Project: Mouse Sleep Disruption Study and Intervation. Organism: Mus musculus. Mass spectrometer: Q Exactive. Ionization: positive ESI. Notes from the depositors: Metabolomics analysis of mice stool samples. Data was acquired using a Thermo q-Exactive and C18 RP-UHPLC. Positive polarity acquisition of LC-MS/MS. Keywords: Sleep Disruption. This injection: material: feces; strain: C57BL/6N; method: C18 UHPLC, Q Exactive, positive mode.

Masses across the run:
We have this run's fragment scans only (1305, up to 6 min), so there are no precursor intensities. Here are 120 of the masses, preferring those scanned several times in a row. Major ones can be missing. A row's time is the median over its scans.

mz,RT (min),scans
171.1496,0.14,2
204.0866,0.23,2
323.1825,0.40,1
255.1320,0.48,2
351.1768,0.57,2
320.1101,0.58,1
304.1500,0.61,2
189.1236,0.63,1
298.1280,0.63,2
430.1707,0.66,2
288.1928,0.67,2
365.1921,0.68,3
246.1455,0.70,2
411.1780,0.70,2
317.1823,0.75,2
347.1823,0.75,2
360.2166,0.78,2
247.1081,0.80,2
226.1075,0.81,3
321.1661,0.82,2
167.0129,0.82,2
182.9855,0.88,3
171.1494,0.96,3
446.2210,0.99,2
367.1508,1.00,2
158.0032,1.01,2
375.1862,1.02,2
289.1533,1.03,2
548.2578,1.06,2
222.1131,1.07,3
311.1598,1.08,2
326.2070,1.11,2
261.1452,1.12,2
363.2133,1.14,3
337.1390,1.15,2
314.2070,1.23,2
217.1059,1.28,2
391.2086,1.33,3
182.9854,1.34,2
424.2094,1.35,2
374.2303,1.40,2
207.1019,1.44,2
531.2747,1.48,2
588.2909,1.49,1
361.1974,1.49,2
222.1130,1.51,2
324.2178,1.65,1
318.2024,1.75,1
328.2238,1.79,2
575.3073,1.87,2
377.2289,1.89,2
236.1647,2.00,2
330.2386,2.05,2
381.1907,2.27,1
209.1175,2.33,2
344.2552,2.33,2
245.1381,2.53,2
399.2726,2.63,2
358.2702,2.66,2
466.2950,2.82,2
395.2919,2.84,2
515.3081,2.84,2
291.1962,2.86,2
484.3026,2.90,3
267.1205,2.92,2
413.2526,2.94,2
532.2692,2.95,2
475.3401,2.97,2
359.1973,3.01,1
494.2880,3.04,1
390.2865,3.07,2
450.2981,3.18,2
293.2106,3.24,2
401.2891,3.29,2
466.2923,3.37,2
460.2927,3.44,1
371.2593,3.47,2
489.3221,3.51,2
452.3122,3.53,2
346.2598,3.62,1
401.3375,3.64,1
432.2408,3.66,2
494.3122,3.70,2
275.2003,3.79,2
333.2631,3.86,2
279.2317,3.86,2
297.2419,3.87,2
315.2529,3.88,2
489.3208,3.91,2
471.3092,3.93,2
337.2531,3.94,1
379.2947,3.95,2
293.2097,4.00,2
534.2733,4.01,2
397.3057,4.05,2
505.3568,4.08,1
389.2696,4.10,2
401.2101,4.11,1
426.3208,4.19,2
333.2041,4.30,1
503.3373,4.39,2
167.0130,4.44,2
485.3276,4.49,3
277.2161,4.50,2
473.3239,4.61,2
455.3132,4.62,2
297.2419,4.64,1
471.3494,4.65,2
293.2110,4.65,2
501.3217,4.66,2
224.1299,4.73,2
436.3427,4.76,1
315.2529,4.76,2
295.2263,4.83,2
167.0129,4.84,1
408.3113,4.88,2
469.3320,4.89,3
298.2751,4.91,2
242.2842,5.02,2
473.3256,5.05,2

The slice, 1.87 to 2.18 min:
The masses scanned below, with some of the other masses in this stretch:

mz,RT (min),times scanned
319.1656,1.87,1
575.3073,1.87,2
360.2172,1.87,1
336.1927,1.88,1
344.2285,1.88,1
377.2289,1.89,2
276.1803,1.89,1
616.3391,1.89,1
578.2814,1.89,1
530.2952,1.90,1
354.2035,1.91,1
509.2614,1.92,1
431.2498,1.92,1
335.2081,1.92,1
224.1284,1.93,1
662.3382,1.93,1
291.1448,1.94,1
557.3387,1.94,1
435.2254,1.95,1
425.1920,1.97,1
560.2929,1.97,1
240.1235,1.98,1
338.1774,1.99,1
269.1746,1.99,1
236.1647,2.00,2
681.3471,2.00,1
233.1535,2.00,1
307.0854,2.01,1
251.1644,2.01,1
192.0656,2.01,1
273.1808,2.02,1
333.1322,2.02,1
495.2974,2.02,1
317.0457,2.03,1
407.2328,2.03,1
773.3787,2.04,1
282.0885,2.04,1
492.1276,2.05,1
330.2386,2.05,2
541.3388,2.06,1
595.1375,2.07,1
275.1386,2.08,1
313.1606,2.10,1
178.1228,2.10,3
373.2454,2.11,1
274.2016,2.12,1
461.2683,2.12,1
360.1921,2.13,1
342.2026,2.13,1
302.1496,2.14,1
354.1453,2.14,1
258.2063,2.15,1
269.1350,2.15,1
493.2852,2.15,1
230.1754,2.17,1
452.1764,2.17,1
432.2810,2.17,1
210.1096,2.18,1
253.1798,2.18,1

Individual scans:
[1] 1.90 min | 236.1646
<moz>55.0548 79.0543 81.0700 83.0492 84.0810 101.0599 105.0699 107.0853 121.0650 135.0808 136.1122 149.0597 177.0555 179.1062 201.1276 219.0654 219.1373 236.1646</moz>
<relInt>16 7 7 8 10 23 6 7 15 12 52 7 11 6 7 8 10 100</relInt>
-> Likely formula C14H21NO2 ([M+H]+, ion C14H22NO2+). Confidence 0.82.
Fragment ions:
m/z 236.1646 precursor
m/z 219.1373 C14H19O2+ (loss of NH3)
m/z 201.1276 C14H17O+ (loss of H2O + NH3)
m/z 179.1062 C11H15O2+ (loss of C3H7N)
m/z 149.0597 C9H9O2+ (loss of C5H13N)
m/z 136.1122 C9H14N+ (loss of C5H8O2)
m/z 135.0808 C9H11O+ (loss of C5H11NO)
m/z 121.0650 C8H9O+ (loss of C6H13NO)
m/z 107.0853 C8H11+ (loss of C6H11NO2)
m/z 105.0699 C8H9+ (loss of C6H13NO2)
m/z 101.0599 C5H9O2+ (loss of C9H13N)
m/z 84.0810 C5H10N+ (loss of C9H12O2)
m/z 83.0492 C5H7O+ (loss of C9H15NO)
m/z 81.0700 C6H9+ (loss of C8H13NO2)
m/z 79.0543 C6H7+ (loss of C8H15NO2)
m/z 55.0548 C4H7+ (loss of C10H15NO2)

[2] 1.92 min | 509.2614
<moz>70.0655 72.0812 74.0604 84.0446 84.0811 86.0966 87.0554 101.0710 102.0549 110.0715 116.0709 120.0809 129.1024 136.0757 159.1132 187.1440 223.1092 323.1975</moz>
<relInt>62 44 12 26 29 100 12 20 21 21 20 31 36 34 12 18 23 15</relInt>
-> Low-mass fragments fit 120.0809 C8H10N+, 116.0709 C5H10NO2+, 102.0549 C4H8NO2+, 101.0710 C4H9N2O+, 87.0554 C3H7N2O+, 86.0966 C5H12N+, 84.0811 C5H10N+, 84.0446 C4H6NO+, 74.0604 C3H8NO+, 72.0812 C4H10N+, 70.0655 C4H8N+.

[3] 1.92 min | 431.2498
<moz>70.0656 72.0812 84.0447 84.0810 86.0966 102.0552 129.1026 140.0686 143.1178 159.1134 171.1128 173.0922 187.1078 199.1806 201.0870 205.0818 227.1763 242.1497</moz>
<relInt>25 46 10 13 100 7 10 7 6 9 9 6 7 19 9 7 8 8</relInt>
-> Tentatively CCC(C)C(N)C(=O)NC(C)C(=O)NC(C(=O)NC(CCC(=O)O)C(=O)O)C(C)C or a related isomer (C19H34N4O7, [M+H]+). Confidence 0.51.
Fragment ions:
m/z 242.1497 C11H20N3O3+ (loss of C8H15NO4)
m/z 227.1763 C12H23N2O2+
m/z 205.0818 C7H13N2O5+
m/z 201.0870 C8H13N2O4+
m/z 199.1806 C11H23N2O+
m/z 187.1078 C8H15N2O3+
m/z 173.0922 C7H13N2O3+
m/z 171.1128 C8H15N2O2+
m/z 159.1134 C7H15N2O2+
m/z 143.1178 C7H15N2O+
m/z 129.1026 C6H13N2O+
m/z 102.0552 C4H8NO2+
m/z 86.0966 C5H12N+
m/z 84.0810 C5H10N+
m/z 84.0447 C4H6NO+
m/z 72.0812 C4H10N+
m/z 70.0656 C4H8N+

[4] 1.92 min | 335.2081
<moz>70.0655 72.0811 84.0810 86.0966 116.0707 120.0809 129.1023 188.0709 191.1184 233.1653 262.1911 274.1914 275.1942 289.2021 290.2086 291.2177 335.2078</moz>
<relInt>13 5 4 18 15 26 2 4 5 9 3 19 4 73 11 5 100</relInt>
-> Ranked ion formulas (unconfirmed): C17H27N4O3+, score 0.64. If right, neutral C17H26N4O3, [M+H]+. If C17H27N4O3+: assigned product ions: 291.2177 C16H27N4O+, 289.2021 C16H25N4O+, 274.1914 C16H24N3O+, 233.1653 C14H21N2O+, 191.1184 C11H15N2O+, 188.0709 C11H10NO2+, 120.0809 C8H10N+, 116.0707 C5H10NO2+, 86.0966 C5H12N+, 84.0810 C5H10N+, 72.0811 C4H10N+, 70.0655 C4H8N+. Precursor loses CH2O2 to 289.2021.

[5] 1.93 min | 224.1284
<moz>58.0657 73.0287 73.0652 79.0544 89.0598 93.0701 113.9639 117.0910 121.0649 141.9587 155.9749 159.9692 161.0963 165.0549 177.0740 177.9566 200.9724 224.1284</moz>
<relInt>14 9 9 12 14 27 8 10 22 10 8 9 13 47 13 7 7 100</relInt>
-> Best ion formula, uncertain: C12H18NO3+. Confidence 0.85.
Fragment ions:
m/z 224.1284 precursor
m/z 165.0549 C9H9O3+ (loss of C3H9N)
m/z 161.0963 C11H13O+ (loss of CH5NO2)
m/z 121.0649 C8H9O+ (loss of C4H9NO2)
m/z 117.0910 C6H13O2+ (loss of C6H5NO)
m/z 93.0701 C7H9+ (loss of C5H9NO3)
m/z 79.0544 C6H7+ (loss of C6H11NO3)
m/z 73.0652 C4H9O+ (loss of C8H9NO2)
m/z 73.0287 C3H5O2+ (loss of C9H13NO)
m/z 58.0657 C3H8N+ (loss of C9H10O3)

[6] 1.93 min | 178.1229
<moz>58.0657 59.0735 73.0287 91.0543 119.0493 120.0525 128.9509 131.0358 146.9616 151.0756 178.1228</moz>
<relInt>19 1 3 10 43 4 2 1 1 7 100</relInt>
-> Likely trimethyl(phenacyl)azanium, C[N+](C)(C)CC(=O)c1ccccc1 (C11H16NO, [M]+). This scan alone may not settle the call. Confidence 0.72.
Fragment ions:
m/z 178.1228 precursor
m/z 119.0493 C8H7O+ (piece *CC(=O)c1ccccc1)
m/z 91.0543 C7H7+ (loss of C4H9NO)
m/z 58.0657 C3H8N+ dimethyliminium
Chance of each structure for C11H16NO [M]+:
trimethyl(phenacyl)azanium, C[N+](C)(C)CC(=O)c1ccccc1 (0.72)
not listed (0.28)

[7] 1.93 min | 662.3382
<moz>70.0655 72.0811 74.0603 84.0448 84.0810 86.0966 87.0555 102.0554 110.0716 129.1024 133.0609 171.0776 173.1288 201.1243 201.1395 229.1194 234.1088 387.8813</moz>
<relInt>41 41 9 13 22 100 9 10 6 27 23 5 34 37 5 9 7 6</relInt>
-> Likely formula C27H47N7O12 ([M+H]+, ion C27H48N7O12+). This scan alone may not settle the call. Confidence 0.77.
Fragment ions:
m/z 201.1395 C13H17N2+
m/z 201.1243 C9H17N2O3+
m/z 173.1288 C8H17N2O2+
m/z 171.0776 C7H11N2O3+
m/z 133.0609 C4H9N2O3+
m/z 129.1024 C6H13N2O+
m/z 110.0716 C5H8N3+
m/z 102.0554 C4H8NO2+
m/z 87.0555 C3H7N2O+
m/z 86.0966 C5H12N+
m/z 84.0810 C5H10N+
m/z 84.0448 C4H6NO+
m/z 74.0603 C3H8NO+
m/z 72.0811 C4H10N+
m/z 70.0655 C4H8N+

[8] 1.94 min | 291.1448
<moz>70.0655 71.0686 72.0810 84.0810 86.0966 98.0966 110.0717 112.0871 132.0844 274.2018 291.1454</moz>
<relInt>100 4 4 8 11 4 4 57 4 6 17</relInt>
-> Best ion formula, uncertain: C14H19N4O3+. This spectrum alone may not be enough to confirm it. Confidence 0.60.
Fragment ions:
m/z 291.1454 precursor
m/z 112.0871 C5H10N3+ (loss of C9H9NO3)
m/z 110.0717 C5H8N3+ (loss of C9H11NO3)
m/z 86.0966 C5H12N+
m/z 84.0810 C5H10N+
m/z 72.0810 C4H10N+
m/z 70.0655 C4H8N+
Chance of each structure for C14H18N4O3 [M+H]+:
N=C(N)NCC(O)CC(=O)NC(=O)C=Cc1ccccc1 (in silico) (0.11)
not listed (0.89)

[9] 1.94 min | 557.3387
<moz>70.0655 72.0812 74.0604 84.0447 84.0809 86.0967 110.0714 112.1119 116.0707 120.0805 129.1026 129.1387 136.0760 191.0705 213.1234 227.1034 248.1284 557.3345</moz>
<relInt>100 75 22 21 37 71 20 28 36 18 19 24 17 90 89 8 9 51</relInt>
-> Low-mass fragments fit 129.1387 C7H17N2+, 120.0805 C8H10N+, 116.0707 C5H10NO2+, 112.1119 C7H14N+, 86.0967 C5H12N+, 84.0809 C5H10N+, 84.0447 C4H6NO+, 74.0604 C3H8NO+, 72.0812 C4H10N+, 70.0655 C4H8N+.

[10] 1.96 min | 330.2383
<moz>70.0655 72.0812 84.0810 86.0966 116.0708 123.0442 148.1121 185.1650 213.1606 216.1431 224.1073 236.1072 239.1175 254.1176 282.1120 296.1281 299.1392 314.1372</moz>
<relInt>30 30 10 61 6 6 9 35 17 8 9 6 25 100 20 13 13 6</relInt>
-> Likely formula C16H31N3O4 ([M+H]+, ion C16H32N3O4+). Confidence 0.97.
Fragment ions:
m/z 213.1606 C11H21N2O2+ (loss of C5H11NO2)
m/z 185.1650 C10H21N2O+ (loss of C6H11NO3)
m/z 148.1121 C10H14N+
m/z 123.0442 C7H7O2+
m/z 116.0708 C5H10NO2+
m/z 86.0966 C5H12N+
m/z 84.0810 C5H10N+
m/z 72.0812 C4H10N+
m/z 70.0655 C4H8N+

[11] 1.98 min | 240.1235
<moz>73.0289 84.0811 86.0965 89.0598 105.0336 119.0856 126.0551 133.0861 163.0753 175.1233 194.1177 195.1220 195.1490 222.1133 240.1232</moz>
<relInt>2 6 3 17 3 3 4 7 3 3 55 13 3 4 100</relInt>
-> Best ion formula, uncertain: C12H18NO4+. This scan alone may not settle the call. Confidence 0.86.
Fragment ions:
m/z 240.1232 precursor
m/z 222.1133 C12H16NO3+ (loss of H2O)
m/z 194.1177 C11H16NO2+ (loss of CH2O2)
m/z 163.0753 C10H11O2+ (loss of C2H7NO2)
m/z 133.0861 C6H13O3+ (loss of C6H5NO)
m/z 126.0551 C6H8NO2+ (loss of C6H10O2)
m/z 119.0856 C9H11+ (loss of C3H7NO4)
m/z 105.0336 C7H5O+ (loss of C5H13NO3)
m/z 89.0598 C4H9O2+ (loss of C8H9NO2)
m/z 86.0965 C5H12N+ (loss of C7H6O4)
m/z 84.0811 C5H10N+ (loss of C7H8O4)
m/z 73.0289 C3H5O2+ (loss of C9H13NO2)

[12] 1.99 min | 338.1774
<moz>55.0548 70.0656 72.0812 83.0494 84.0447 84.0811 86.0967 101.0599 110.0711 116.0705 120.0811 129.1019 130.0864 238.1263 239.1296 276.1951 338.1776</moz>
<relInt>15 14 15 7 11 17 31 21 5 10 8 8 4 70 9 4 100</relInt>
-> Ranked ion formulas (unconfirmed): C18H28NO3S+, score 0.27. Low-mass fragments fit 120.0811 C8H10N+, 116.0705 C5H10NO2+, 86.0967 C5H12N+, 84.0811 C5H10N+, 84.0447 C4H6NO+, 72.0812 C4H10N+, 70.0656 C4H8N+, 55.0548 C4H7+.

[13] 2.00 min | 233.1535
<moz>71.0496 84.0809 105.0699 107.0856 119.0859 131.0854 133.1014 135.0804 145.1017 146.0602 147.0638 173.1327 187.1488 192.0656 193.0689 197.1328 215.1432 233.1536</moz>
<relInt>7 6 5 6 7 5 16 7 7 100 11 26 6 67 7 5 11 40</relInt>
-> Ion formula C15H21O2+; adduct and structure open. Much of the strong signal is not assigned to this ion.

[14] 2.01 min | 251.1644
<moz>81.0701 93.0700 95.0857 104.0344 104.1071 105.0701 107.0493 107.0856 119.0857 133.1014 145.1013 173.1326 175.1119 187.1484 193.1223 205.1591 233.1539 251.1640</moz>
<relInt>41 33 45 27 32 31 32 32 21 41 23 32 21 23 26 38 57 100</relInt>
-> Precursor loses H2O to 233.1539, CH2O2 to 205.1591, CH2O2 + H2O to 187.1484. Low-mass fragments fit 173.1326 C13H17+, 145.1013 C11H13+, 133.1014 C10H13+, 119.0857 C9H11+, 107.0856 C8H11+, 105.0701 C8H9+, 104.1071 C5H14NO+, 95.0857 C7H11+, 93.0700 C7H9+, 81.0701 C6H9+.

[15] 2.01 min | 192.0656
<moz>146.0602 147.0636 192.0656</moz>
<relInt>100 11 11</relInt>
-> [M+H]+ of C10H9NO3; best candidate, uncertain: 5-hydroxyindole-3-acetic acid, O=C(O)Cc1c[nH]c2ccc(O)cc12. Confidence 0.56.
Fragment ions:
m/z 192.0656 precursor
m/z 146.0602 C9H8NO+ (loss of CH2O2)
Chance of each structure for C10H9NO3 [M+H]+:
5-hydroxyindole-3-acetic acid, O=C(O)Cc1c[nH]c2ccc(O)cc12 (0.56)
(2-oxo-2,3-dihydro-1H-indol-3-yl)acetic acid, O=C(O)CC1C(O)=Nc2ccccc21 (0.07)
not listed (0.37)

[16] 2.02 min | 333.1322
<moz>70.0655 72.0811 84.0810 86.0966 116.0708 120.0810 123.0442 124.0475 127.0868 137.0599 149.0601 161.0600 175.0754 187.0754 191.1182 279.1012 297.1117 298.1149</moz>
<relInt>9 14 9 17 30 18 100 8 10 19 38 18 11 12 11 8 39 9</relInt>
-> Precursor loses 2 H2O to 297.1117, C6H10O4 to 187.0754. Low-mass fragments fit 120.0810 C8H10N+, 116.0708 C5H10NO2+, 86.0966 C5H12N+, 84.0810 C5H10N+, 72.0811 C4H10N+, 70.0655 C4H8N+.

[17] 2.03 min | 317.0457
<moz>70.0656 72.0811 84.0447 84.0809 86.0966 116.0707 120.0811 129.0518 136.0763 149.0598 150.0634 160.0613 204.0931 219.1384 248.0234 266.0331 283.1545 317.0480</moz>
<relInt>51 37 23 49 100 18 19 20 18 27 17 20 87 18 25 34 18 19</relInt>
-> Low-mass fragments fit 136.0763 C8H10NO+, 120.0811 C8H10N+, 116.0707 C5H10NO2+, 86.0966 C5H12N+, 84.0809 C5H10N+, 84.0447 C4H6NO+, 72.0811 C4H10N+, 70.0656 C4H8N+.

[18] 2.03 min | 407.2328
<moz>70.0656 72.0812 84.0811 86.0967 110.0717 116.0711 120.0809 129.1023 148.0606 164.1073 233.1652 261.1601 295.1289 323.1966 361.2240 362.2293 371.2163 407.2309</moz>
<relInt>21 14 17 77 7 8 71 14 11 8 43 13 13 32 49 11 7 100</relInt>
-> Low-mass fragments fit 120.0809 C8H10N+, 116.0711 C5H10NO2+, 86.0967 C5H12N+, 84.0811 C5H10N+, 72.0812 C4H10N+, 70.0656 C4H8N+.

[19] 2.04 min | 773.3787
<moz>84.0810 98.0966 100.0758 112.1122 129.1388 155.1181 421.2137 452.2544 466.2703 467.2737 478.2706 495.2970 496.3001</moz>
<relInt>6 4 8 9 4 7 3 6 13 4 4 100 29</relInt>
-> Low-mass fragments fit 112.1122 C7H14N+, 84.0810 C5H10N+.

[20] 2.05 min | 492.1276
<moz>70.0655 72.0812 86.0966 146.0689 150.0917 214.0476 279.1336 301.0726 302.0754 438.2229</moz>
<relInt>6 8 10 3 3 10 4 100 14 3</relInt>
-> Low-mass fragments fit 86.0966 C5H12N+, 72.0812 C4H10N+, 70.0655 C4H8N+.

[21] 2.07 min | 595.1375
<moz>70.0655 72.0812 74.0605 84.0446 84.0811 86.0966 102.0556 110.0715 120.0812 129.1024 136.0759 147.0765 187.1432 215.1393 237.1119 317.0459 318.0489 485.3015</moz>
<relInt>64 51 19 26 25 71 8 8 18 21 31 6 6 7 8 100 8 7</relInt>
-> Low-mass fragments fit 147.0765 C5H11N2O3+, 120.0812 C8H10N+, 102.0556 C4H8NO2+, 86.0966 C5H12N+, 84.0811 C5H10N+, 84.0446 C4H6NO+, 74.0605 C3H8NO+, 72.0812 C4H10N+, 70.0655 C4H8N+.

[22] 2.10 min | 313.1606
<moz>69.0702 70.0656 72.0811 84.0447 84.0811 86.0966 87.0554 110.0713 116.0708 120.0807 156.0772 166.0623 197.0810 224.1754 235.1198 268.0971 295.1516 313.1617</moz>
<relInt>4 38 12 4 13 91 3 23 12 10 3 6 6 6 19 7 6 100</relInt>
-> Ranked ion formulas (unconfirmed): C11H25N2O8+, score 0.15. Low-mass fragments fit 116.0708 C5H10NO2+, 86.0966 C5H12N+, 84.0811 C5H10N+, 72.0811 C4H10N+, 70.0656 C4H8N+.

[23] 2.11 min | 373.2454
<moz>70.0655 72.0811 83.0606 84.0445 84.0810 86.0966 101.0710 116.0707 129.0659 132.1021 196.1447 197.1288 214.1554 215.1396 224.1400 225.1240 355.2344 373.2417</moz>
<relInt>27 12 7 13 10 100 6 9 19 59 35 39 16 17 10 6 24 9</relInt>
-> Likely formula C17H32N4O5 ([M+H]+, ion C17H33N4O5+). Confidence 0.97.
Fragment ions:
m/z 373.2417 precursor
m/z 355.2344 C17H31N4O4+ (loss of H2O)
m/z 225.1240 C11H17N2O3+ (loss of C6H16N2O2)
m/z 224.1400 C11H18N3O2+ (loss of C6H15NO3)
m/z 215.1396 C10H19N2O3+ (loss of C7H14N2O2)
m/z 214.1554 C10H20N3O2+ (loss of C7H13NO3)
m/z 197.1288 C10H17N2O2+ (loss of C7H16N2O3)
m/z 196.1447 C10H18N3O+ (loss of C7H15NO4)
m/z 132.1021 C6H14NO2+
m/z 129.0659 C5H9N2O2+
m/z 116.0707 C5H10NO2+
m/z 101.0710 C4H9N2O+
m/z 86.0966 C5H12N+
m/z 84.0810 C5H10N+
m/z 84.0445 C4H6NO+
m/z 83.0606 C4H7N2+
m/z 72.0811 C4H10N+
m/z 70.0655 C4H8N+
Chance of each structure for C17H32N4O5 [M+H]+:
Gln-Ile-Leu, CCC(C)C(NC(=O)C(N)CCC(N)=O)C(=O)NC(CC(C)C)C(=O)O (0.08)
Gln-Leu-Ile, CCC(C)C(NC(=O)C(CC(C)C)NC(=O)C(N)CCC(N)=O)C(=O)O (0.05)
Gln-Leu-Leu, CC(C)CC(NC(=O)C(CC(C)C)NC(=O)C(N)CCC(N)=O)C(=O)O (0.05)
not listed (0.82)

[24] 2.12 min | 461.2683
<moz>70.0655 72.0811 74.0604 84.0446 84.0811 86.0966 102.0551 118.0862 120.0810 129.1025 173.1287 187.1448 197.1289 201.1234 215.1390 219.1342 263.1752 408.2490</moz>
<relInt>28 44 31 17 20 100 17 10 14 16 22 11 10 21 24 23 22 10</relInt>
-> Ranked ion formulas (unconfirmed): C22H41N2O6S+, score 0.15. Low-mass fragments fit 120.0810 C8H10N+, 118.0862 C5H12NO2+, 102.0551 C4H8NO2+, 86.0966 C5H12N+, 84.0811 C5H10N+, 84.0446 C4H6NO+, 74.0604 C3H8NO+, 72.0811 C4H10N+, 70.0655 C4H8N+.

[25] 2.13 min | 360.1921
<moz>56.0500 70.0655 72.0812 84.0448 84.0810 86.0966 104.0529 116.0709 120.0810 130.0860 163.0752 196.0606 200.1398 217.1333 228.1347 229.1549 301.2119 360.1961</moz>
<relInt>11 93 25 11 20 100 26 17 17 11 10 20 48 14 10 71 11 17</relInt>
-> Likely formula C16H29N3O4S ([M+H]+, ion C16H30N3O4S+). Confidence 0.71.
Fragment ions:
m/z 360.1961 precursor
m/z 301.2119 C15H29N2O4+ (loss of CHNS)
m/z 229.1549 C11H21N2O3+ (loss of C5H9NOS)
m/z 228.1347 C10H18N3O3+ (loss of C6H12OS)
m/z 217.1333 C13H17N2O+
m/z 200.1398 C9H18N3O2+ (loss of C7H12O2S)
m/z 196.0606 C9H10NO4+
m/z 163.0752 C10H11O2+
m/z 130.0860 C6H12NO2+
m/z 120.0810 C8H10N+
m/z 116.0709 C5H10NO2+
m/z 104.0529 C4H10NS+
m/z 86.0966 C5H12N+
m/z 84.0810 C5H10N+
m/z 84.0448 C4H6NO+
m/z 72.0812 C4H10N+
m/z 70.0655 C4H8N+
m/z 56.0500 C3H6N+

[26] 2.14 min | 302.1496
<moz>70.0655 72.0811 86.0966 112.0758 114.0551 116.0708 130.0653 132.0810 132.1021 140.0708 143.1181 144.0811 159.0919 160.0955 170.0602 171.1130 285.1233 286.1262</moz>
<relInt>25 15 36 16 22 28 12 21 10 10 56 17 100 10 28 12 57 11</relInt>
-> Likely trp-pro, NC(Cc1c[nH]c2ccccc12)C(=O)N1CCCC1C(=O)O or a close isomer (C16H19N3O3, [M+H]+). Confidence 0.80. Class: Carboxylic acids and derivatives.
Fragment ions:
m/z 285.1233 C16H17N2O3+ (loss of NH3)
m/z 171.1130 C8H15N2O2+ (loss of C8H5NO)
m/z 170.0602 C11H8NO+ (loss of C5H12N2O2)
m/z 159.0919 C10H11N2+ (loss of C6H9NO3)
m/z 144.0811 C10H10N+ (loss of C6H10N2O3)
m/z 143.1181 C7H15N2O+ (loss of C9H5NO2)
m/z 140.0708 C7H10NO2+ (loss of C9H10N2O)
m/z 132.1021 C6H14NO2+ (loss of C10H6N2O)
m/z 132.0810 C9H10N+ (loss of C7H10N2O3)
m/z 130.0653 C9H8N+ (loss of C7H12N2O3)
m/z 116.0708 C5H10NO2+ (loss of C11H10N2O)
m/z 114.0551 C5H8NO2+ (loss of C11H12N2O)
m/z 112.0758 C6H10NO+ (loss of C10H10N2O2)
m/z 86.0966 C5H12N+
m/z 72.0811 C4H10N+
m/z 70.0655 C4H8N+

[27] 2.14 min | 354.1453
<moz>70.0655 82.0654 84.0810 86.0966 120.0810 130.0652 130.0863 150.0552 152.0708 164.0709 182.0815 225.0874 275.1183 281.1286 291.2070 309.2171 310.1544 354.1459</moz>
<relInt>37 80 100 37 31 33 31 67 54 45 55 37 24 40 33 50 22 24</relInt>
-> [M+H]+ of C19H19N3O4; best candidate, uncertain: Cc1ncc(CO)c(C2NC(C(=O)O)Cc3c2[nH]c2ccccc32)c1O. Confidence 0.52.
Fragment ions:
m/z 354.1459 precursor
m/z 310.1544 C18H20N3O2+ (loss of CO2)
m/z 281.1286 C17H17N2O2+ (loss of C2H3NO2)
m/z 275.1183 C18H15N2O+ (loss of CH5NO3)
m/z 225.0874 C10H13N2O4+ (loss of C9H7N)
m/z 182.0815 C9H12NO3+ (loss of C10H8N2O)
m/z 164.0709 C9H10NO2+ (loss of C10H10N2O2)
m/z 152.0708 C8H10NO2+
m/z 150.0552 C8H8NO2+
m/z 130.0863 C6H12NO2+
m/z 130.0652 C9H8N+
m/z 120.0810 C8H10N+
m/z 86.0966 C5H12N+
m/z 84.0810 C5H10N+
m/z 82.0654 C5H8N+
m/z 70.0655 C4H8N+
Chance of each structure for C19H19N3O4 [M+H]+:
Cc1ncc(CO)c(C2NC(C(=O)O)Cc3c2[nH]c2ccccc32)c1O (0.52)
not listed (0.48)

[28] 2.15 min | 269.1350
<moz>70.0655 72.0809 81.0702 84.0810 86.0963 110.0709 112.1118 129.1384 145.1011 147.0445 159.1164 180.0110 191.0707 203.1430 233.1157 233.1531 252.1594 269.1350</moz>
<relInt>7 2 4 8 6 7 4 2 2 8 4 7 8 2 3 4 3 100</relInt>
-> Low-mass fragments fit 159.1164 C12H15+, 145.1011 C11H13+, 110.0709 C5H8N3+, 81.0702 C6H9+, 72.0809 C4H10N+, 70.0655 C4H8N+.

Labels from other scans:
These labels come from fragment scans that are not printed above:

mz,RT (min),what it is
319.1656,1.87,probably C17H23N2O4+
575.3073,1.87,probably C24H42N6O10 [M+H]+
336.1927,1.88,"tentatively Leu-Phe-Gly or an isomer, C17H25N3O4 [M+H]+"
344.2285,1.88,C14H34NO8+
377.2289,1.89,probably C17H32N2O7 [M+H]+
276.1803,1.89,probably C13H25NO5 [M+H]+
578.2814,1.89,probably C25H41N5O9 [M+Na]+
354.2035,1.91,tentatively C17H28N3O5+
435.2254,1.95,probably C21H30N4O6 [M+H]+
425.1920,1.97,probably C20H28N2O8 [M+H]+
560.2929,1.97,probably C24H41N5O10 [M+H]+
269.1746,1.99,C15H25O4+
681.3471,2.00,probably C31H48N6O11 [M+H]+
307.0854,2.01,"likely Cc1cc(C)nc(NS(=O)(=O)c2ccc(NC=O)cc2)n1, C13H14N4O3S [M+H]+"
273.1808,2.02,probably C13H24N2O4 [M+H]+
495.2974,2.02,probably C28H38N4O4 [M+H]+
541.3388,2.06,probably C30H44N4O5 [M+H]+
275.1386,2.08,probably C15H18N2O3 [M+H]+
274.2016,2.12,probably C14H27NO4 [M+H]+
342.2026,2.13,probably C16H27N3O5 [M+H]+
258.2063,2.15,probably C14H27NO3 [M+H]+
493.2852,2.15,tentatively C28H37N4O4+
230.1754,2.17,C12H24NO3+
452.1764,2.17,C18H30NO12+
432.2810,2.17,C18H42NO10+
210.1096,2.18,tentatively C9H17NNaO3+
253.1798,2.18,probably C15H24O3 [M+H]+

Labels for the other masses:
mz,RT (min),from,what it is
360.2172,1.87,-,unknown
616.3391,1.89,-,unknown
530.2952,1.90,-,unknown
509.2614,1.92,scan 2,unknown
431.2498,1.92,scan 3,"tentatively CCC(C)C(N)C(=O)NC(C)C(=O)NC(C(=O)NC(CCC(=O)O)C(=O)O)C(C)C or an isomer, C19H34N4O7 [M+H]+"
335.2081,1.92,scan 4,unknown
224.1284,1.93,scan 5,tentatively C12H18NO3+
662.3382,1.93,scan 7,probably C27H47N7O12 [M+H]+
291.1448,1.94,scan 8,tentatively C14H19N4O3+
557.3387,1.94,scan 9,unknown
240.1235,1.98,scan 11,tentatively C12H18NO4+
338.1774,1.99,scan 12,unknown
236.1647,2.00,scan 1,probably C14H21NO2 [M+H]+
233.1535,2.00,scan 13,probably C15H21O2+ (the spectrum may be mixed)
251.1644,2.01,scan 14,unknown
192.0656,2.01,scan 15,"tentatively 5-hydroxyindole-3-acetic acid, C10H9NO3 [M+H]+"
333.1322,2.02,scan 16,unknown
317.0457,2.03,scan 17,unknown
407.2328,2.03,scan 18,unknown
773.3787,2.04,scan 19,unknown
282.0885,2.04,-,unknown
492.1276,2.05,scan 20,unknown
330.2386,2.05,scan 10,probably C16H31N3O4 [M+H]+
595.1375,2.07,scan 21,unknown
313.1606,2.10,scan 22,unknown
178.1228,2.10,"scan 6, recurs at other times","likely trimethyl(phenacyl)azanium, C11H16NO [M]+ (perhaps background, or a peak's tail)"
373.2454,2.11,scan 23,probably C17H32N4O5 [M+H]+
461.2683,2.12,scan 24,unknown
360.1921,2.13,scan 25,probably C16H29N3O4S [M+H]+
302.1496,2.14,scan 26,"likely trp-pro or an isomer, C16H19N3O3 [M+H]+"
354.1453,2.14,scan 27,"tentatively Cc1ncc(CO)c(C2NC(C(=O)O)Cc3c2[nH]c2ccccc32)c1O, C19H19N3O4 [M+H]+"
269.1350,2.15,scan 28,unknown